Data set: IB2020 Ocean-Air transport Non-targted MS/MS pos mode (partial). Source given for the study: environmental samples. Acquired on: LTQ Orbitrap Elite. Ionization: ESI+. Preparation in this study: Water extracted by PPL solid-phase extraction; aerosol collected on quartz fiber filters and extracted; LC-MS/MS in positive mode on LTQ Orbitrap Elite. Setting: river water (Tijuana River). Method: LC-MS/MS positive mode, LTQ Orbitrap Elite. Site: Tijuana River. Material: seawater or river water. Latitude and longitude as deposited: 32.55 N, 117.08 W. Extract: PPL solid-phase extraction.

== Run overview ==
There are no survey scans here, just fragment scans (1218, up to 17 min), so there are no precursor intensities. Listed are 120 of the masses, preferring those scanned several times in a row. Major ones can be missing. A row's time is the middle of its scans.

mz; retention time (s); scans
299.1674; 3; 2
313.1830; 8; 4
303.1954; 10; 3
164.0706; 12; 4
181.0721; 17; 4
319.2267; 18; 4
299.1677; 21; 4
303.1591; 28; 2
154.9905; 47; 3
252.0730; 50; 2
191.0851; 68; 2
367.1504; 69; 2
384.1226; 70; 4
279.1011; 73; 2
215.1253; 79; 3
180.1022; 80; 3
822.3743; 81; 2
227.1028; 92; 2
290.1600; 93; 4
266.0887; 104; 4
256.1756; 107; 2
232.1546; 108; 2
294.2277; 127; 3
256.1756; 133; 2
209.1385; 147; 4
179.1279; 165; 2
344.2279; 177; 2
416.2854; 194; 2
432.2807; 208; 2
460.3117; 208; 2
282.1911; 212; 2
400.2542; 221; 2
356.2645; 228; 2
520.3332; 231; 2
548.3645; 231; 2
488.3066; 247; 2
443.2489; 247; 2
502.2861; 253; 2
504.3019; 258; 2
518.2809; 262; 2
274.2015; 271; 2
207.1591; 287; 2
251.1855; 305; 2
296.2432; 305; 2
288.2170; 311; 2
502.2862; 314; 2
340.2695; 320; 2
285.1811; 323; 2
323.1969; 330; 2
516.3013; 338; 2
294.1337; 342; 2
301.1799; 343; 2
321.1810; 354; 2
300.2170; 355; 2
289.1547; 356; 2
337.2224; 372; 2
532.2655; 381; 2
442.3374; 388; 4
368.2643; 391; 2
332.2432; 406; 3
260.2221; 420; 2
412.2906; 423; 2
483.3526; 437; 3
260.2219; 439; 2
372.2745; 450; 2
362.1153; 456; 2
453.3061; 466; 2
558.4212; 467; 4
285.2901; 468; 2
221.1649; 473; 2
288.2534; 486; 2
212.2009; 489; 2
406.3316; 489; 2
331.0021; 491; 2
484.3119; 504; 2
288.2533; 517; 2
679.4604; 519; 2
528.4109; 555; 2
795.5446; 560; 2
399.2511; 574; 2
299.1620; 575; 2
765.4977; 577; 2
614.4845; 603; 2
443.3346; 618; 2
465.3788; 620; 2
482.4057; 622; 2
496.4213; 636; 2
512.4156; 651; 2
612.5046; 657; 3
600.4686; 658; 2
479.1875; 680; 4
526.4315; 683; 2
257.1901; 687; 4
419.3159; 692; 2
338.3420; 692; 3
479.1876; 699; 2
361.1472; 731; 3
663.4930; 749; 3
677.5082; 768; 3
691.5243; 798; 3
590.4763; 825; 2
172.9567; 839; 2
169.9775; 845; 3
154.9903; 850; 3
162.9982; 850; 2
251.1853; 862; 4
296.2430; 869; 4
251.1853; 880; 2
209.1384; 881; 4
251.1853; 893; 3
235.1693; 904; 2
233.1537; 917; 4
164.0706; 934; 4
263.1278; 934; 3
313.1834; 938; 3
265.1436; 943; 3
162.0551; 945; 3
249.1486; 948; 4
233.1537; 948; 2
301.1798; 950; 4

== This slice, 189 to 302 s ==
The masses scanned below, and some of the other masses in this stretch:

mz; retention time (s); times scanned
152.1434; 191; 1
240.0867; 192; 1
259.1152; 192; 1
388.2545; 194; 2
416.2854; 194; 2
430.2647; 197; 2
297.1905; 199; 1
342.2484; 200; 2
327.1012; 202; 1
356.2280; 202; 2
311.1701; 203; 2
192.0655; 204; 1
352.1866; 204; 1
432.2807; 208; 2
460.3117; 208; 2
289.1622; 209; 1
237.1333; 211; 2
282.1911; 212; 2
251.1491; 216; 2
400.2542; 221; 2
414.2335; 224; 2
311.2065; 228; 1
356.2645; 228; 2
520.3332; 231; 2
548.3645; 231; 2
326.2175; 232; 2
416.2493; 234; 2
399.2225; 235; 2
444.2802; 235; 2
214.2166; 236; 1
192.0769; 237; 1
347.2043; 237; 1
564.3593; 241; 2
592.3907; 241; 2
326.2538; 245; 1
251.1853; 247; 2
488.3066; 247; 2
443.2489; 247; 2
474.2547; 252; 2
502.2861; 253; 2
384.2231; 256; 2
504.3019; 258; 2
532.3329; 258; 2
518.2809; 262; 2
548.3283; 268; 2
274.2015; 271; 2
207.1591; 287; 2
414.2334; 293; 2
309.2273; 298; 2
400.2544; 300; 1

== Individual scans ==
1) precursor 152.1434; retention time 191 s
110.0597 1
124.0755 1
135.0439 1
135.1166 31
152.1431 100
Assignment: The ion is C10H18N+.
Annotated peaks:
135.1166 = C10H15+ (NH3 lost)
152.1431 = C10H18N+ (precursor)

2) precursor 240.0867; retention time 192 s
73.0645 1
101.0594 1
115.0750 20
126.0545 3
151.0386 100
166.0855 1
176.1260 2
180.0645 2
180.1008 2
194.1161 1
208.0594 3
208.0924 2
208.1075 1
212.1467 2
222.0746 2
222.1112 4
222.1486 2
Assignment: The ion is C11H14NO5+.
Annotated peaks:
115.0750 = C6H11O2+
151.0386 = C8H7O3+ (C3H7NO2 lost)

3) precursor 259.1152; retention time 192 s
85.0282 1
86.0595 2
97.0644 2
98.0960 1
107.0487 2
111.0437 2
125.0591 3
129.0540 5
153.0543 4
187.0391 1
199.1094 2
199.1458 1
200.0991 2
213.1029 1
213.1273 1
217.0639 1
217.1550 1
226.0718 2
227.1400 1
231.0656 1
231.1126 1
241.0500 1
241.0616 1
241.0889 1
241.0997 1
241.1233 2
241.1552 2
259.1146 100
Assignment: Low-mass fragments fit 129.0540 C6H9O3+, 125.0591 C7H9O2+, 107.0487 C7H7O+, 98.0960 C6H12N+, 97.0644 C6H9O+, 86.0595 C4H8NO+.

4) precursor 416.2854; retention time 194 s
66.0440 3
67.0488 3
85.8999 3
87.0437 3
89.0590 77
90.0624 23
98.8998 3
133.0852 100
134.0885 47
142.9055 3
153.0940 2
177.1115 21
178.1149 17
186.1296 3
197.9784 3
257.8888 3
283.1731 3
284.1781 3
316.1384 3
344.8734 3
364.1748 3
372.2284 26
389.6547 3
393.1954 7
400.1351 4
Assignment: C18H42NO9+; most likely C18H38O9 as [M+NH4]+. No structure assigned. Class: Organooxygen compounds.
Annotated peaks:
89.0590 = C4H9O2+
133.0852 = C6H13O3+
177.1115 = C8H17O4+
Possible structures for C18H38O9 [M+NH4]+ (probability):
3,6,9,12,15,18,21,24-octaoxahexacosan-1-ol, CCOCCOCCOCCOCCOCCOCCOCCOCCO (0.48)
OCCOCCOCCOCCCCOCCOCCOCCOCCO (0.06)
other (0.46)

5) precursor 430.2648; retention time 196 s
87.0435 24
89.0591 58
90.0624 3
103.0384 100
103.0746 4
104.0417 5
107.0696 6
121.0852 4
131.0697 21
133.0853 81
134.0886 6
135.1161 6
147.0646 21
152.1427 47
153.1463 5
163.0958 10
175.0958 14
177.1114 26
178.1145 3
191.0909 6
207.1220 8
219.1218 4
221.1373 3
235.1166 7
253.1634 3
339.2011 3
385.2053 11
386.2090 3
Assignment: Best ion formula, uncertain: C18H40NO10+.
Annotated peaks:
87.0435 = C4H7O2+
89.0591 = C4H9O2+
103.0384 = C4H7O3+
103.0746 = C5H11O2+
107.0696 = C4H11O3+
121.0852 = C5H13O3+
131.0697 = C6H11O3+
133.0853 = C6H13O3+
135.1161 = C10H15+
147.0646 = C6H11O4+
152.1427 = C10H18N+
163.0958 = C7H15O4+
175.0958 = C8H15O4+
177.1114 = C8H17O4+
191.0909 = C8H15O5+
207.1220 = C9H19O5+
219.1218 = C10H19O5+
235.1166 = C10H19O6+
385.2053 = C16H33O10+ (C2H7N lost)

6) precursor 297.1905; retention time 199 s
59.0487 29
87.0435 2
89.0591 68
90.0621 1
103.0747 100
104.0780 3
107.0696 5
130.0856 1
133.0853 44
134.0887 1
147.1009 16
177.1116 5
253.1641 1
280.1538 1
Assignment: [M+H]+ of C13H28O7, probably hexaethylene glycol monomethyl ether, COCCOCCOCCOCCOCCOCCO. Class: Organooxygen compounds.
Annotated peaks:
59.0487 = C3H7O+
89.0591 = C4H9O2+
103.0747 = C5H11O2+ from *CCOCCOC
107.0696 = C4H11O3+ from *OCCOCCO
133.0853 = C6H13O3+
147.1009 = C7H15O3+ from *CCOCCOCCOC
177.1116 = C8H17O4+
Possible structures for C13H28O7 [M+H]+ (probability):
hexaethylene glycol monomethyl ether, COCCOCCOCCOCCOCCOCCO (0.76)
other (0.24)

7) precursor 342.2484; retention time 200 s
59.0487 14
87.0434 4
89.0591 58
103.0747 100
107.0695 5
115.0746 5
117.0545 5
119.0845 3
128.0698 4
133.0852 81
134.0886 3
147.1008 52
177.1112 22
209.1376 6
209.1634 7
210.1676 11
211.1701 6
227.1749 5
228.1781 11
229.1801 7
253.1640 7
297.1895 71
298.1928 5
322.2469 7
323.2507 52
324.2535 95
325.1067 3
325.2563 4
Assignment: C15H36NO7+; most likely C15H32O7 as [M+NH4]+. No structure assigned.
Annotated peaks:
59.0487 = C3H7O+
89.0591 = C4H9O2+
103.0747 = C5H11O2+
107.0695 = C4H11O3+
115.0746 = C6H11O2+
117.0545 = C5H9O3+
133.0852 = C6H13O3+
147.1008 = C7H15O3+
177.1112 = C8H17O4+
209.1376 = C9H21O5+
253.1640 = C11H25O6+ (C4H11NO lost)
297.1895 = C13H29O7+ (C2H7N lost)

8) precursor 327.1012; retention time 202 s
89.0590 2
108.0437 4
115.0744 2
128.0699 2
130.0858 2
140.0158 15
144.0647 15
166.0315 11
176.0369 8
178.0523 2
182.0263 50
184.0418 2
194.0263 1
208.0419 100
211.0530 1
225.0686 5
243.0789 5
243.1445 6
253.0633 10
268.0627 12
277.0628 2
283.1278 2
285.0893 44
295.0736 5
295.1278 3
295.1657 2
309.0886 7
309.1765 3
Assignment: C14H19N2O5S+; most likely C14H18N2O5S as [M+H]+. No structure assigned. Class: Carboxylic acids and derivatives.
Annotated peaks:
108.0437 = C6H6NO+
140.0158 = C6H6NOS+
144.0647 = C6H10NO3+
166.0315 = C8H8NOS+
176.0369 = C6H10NO3S+
182.0263 = C8H8NO2S+
208.0419 = C10H10NO2S+
225.0686 = C10H13N2O2S+
243.0789 = C10H15N2O3S+ (C4H4O2 lost)
253.0633 = C11H13N2O3S+ (C3H6O2 lost)
268.0627 = C12H14NO4S+ (C2H5NO lost)
285.0893 = C12H17N2O4S+ (C2H2O lost)
295.0736 = C13H15N2O4S+ (CH4O lost)
309.0886 = C14H17N2O4S+ (H2O lost)
Possible structures for C14H18N2O5S [M+H]+ (probability):
COC(=O)C(CSc1cc(NC(C)=O)ccc1O)NC(C)=O (in silico) (0.20)
other (0.80)

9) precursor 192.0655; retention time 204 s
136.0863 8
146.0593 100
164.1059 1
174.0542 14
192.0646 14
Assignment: C10H10NO3+; most likely C10H9NO3 as [M+H]+. No structure assigned.
Annotated peaks:
146.0593 = C9H8NO+ (CH2O2 lost)
174.0542 = C10H8NO2+ (H2O lost)
192.0646 = C10H10NO3+ (precursor)
Possible structures for C10H9NO3 [M+H]+ (probability):
(2-oxo-2,3-dihydro-1H-indol-3-yl)acetic acid, O=C(O)CC1C(O)=Nc2ccccc21 (0.43)
other (0.57)

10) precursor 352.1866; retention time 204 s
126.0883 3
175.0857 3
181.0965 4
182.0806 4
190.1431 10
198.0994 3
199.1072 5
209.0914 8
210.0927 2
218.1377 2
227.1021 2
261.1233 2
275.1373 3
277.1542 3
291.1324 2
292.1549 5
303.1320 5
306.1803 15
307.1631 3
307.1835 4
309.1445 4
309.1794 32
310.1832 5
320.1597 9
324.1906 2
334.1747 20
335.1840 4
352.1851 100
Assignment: The ion is C17H26N3O5+.
Annotated peaks:
175.0857 = C10H11N2O+
181.0965 = C9H13N2O2+
182.0806 = C9H12NO3+
190.1431 = C9H20NO3+
199.1072 = C9H15N2O3+
209.0914 = C10H13N2O3+
218.1377 = C10H20NO4+
227.1021 = C10H15N2O4+
275.1373 = C15H19N2O3+ (C2H7NO2 lost)
277.1542 = C15H21N2O3+ (C2H5NO2 lost)
291.1324 = C15H19N2O4+ (C2H7NO lost)
303.1320 = C16H19N2O4+
306.1803 = C16H24N3O3+ (CH2O2 lost)
307.1631 = C16H23N2O4+ (CH3NO lost)
309.1794 = C16H25N2O4+ (HNCO lost)
320.1597 = C16H22N3O4+ (CH4O lost)
324.1906 = C16H26N3O4+ (CO lost)
334.1747 = C17H24N3O4+ (H2O lost)
352.1851 = C17H26N3O5+ (precursor)

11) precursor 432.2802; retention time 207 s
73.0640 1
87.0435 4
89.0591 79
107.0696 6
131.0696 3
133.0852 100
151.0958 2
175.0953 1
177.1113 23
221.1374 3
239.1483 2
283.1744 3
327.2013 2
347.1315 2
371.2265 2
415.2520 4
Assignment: [M+NH4]+ of C18H38O10, probably Nonaethylene glycol, OCCOCCOCCOCCOCCOCCOCCOCCOCCO. Class: Organooxygen compounds.
Annotated peaks:
87.0435 = C4H7O2+
89.0591 = C4H9O2+ from *CCOCCO
107.0696 = C4H11O3+ from *OCCOCCO
133.0852 = C6H13O3+ from *CCOCCOCCO
177.1113 = C8H17O4+ from *CCOCCOCCOCCO
415.2520 = C18H39O10+ (NH3 lost)
Possible structures for C18H38O10 [M+NH4]+ (probability):
Nonaethylene glycol, OCCOCCOCCOCCOCCOCCOCCOCCOCCO (0.88)
other (0.12)

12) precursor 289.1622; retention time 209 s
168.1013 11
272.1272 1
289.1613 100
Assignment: The ion is C12H26NaO6+. This ion alone may not settle the call.

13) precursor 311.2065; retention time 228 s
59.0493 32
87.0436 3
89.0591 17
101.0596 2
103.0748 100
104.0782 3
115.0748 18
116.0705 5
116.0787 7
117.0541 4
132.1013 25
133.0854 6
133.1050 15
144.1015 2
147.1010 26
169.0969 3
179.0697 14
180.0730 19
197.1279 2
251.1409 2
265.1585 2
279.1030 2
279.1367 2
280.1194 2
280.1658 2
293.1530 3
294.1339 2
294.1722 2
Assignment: [M+H]+ of C14H30O7; a weak lead is COCCOCCOCCOCCOCCOCCOC or something close to it. Class: Organooxygen compounds.
Annotated peaks:
59.0493 = C3H7O+
89.0591 = C4H9O2+
103.0748 = C5H11O2+
115.0748 = C6H11O2+
117.0541 = C5H9O3+
133.0854 = C6H13O3+
147.1010 = C7H15O3+
Possible structures for C14H30O7 [M+H]+ (probability):
COCCOCCOCCOCCOCCOCCOC (0.42)
other (0.58)

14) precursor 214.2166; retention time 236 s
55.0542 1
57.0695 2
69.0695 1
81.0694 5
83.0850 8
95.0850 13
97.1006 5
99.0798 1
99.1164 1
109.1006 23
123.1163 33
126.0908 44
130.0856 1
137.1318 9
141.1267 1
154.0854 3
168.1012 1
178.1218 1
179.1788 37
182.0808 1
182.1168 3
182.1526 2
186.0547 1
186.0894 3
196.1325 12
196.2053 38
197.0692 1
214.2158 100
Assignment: The ion is C13H28NO+.
Annotated peaks:
57.0695 = C4H9+
81.0694 = C6H9+
83.0850 = C6H11+
95.0850 = C7H11+
97.1006 = C7H13+
109.1006 = C8H13+
137.1318 = C10H17+
179.1788 = C13H23+ (H2O + NH3 lost)
196.2053 = C13H26N+ (H2O lost)
214.2158 = C13H28NO+ (precursor)

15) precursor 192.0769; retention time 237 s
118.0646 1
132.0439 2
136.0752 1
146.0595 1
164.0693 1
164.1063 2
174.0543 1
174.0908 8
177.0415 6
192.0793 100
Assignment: Low-mass fragments fit 136.0752 C8H10NO+, 118.0646 C8H8N+.

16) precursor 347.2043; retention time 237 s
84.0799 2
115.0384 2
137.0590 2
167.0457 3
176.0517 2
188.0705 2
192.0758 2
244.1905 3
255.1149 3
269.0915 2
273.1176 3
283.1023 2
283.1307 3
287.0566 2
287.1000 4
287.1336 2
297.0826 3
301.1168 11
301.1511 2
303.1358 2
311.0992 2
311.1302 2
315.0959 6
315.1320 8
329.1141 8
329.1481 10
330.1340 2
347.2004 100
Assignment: Low-mass fragments fit 137.0590 C8H9O2+, 115.0384 C5H7O3+, 84.0799 C5H10N+. Often a marker: 84.0799 (lysine or pipecolate immonium); isomers are possible.

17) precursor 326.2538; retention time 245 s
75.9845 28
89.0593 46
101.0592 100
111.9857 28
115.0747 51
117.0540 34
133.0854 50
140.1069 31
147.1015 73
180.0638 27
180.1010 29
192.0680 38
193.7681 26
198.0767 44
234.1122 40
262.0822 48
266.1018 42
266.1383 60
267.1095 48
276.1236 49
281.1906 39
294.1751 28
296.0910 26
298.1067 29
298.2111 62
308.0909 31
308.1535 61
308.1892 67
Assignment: Best ion formula, uncertain: C15H36NO6+. This spectrum alone may not be enough to confirm it.

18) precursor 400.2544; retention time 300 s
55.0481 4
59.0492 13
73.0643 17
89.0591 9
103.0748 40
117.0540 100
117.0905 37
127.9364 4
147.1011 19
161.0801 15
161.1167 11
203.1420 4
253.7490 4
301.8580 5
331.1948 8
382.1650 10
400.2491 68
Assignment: Ranked ion formulas (unconfirmed): C17H38NO9+ 0.79. Under C17H38NO9+: fragment formulas: 203.1420 C14H19O+, 161.1167 C8H17O3+, 161.0801 C7H13O4+, 147.1011 C7H15O3+, 117.0905 C6H13O2+, 117.0540 C5H9O3+, 103.0748 C5H11O2+, 89.0591 C4H9O2+, 73.0643 C4H9O+, 59.0492 C3H7O+.

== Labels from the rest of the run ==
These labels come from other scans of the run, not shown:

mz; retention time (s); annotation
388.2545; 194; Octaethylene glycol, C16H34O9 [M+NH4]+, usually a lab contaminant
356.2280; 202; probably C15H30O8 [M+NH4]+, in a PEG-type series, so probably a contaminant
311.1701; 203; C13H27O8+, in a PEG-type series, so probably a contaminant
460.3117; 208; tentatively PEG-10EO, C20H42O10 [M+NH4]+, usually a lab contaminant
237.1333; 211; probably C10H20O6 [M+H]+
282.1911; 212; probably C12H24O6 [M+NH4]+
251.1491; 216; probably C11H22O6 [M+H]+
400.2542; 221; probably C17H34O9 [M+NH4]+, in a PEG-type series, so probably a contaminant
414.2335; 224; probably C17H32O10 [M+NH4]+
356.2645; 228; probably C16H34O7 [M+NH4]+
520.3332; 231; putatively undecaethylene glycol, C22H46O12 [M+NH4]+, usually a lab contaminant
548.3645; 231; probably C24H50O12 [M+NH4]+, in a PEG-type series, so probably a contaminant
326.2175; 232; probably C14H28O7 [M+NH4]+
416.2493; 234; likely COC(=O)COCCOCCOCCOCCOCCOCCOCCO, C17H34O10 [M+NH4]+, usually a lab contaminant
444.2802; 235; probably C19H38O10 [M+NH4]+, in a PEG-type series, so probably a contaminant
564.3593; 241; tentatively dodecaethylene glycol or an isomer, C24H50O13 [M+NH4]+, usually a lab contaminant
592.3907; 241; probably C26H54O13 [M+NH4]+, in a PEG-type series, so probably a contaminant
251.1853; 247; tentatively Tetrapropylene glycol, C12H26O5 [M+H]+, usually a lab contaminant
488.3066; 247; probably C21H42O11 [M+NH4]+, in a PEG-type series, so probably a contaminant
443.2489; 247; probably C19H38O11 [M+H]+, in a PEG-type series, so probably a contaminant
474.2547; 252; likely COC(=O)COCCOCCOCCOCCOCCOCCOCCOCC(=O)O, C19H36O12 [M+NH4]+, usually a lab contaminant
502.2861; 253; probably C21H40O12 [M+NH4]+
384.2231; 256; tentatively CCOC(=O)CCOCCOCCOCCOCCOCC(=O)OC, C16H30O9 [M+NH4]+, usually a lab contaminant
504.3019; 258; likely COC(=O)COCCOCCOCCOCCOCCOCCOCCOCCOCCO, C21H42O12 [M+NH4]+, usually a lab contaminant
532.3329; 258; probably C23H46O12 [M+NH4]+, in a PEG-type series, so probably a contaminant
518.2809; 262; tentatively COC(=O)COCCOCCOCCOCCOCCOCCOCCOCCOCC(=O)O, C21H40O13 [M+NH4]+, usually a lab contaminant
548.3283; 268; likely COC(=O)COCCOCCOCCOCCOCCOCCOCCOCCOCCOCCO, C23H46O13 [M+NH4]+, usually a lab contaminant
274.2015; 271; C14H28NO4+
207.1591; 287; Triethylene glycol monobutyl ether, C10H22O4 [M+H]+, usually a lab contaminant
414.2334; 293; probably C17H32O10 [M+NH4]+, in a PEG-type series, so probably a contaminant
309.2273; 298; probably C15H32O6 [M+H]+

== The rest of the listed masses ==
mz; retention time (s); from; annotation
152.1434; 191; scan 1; C10H18N+
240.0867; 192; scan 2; C11H14NO5+
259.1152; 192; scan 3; unlabelled
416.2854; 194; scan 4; probably C18H38O9 [M+NH4]+, in a PEG-type series, so probably a contaminant
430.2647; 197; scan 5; tentatively C18H40NO10+
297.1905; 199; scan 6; likely hexaethylene glycol monomethyl ether, C13H28O7 [M+H]+, usually a lab contaminant
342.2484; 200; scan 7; probably C15H32O7 [M+NH4]+
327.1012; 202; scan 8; probably C14H18N2O5S [M+H]+
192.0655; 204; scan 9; probably C10H9NO3 [M+H]+
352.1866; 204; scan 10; C17H26N3O5+
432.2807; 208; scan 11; likely Nonaethylene glycol, C18H38O10 [M+NH4]+, usually a lab contaminant
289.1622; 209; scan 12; probably C12H26NaO6+
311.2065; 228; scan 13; tentatively COCCOCCOCCOCCOCCOCCOC or an isomer, C14H30O7 [M+H]+, usually a lab contaminant
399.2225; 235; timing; probably [M+H]+ of the molecule that gives 416.2493 (likely COC(=O)COCCOCCOCCOCCOCCOCCOCCO), usually a lab contaminant
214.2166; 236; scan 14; C13H28NO+
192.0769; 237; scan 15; unlabelled
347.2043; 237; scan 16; unlabelled
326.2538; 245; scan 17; tentatively C15H36NO6+
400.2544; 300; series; probably a PEG-type polymer or detergent, in a series 44.026 Da apart in neutral mass

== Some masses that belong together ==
- At 234 s, 2 masses probably come from one molecule, likely COC(=O)COCCOCCOCCOCCOCCOCCOCCO (C17H34O10), usually a lab contaminant: 416.2493 [M+NH4]+ and 399.2225 [M+H]+.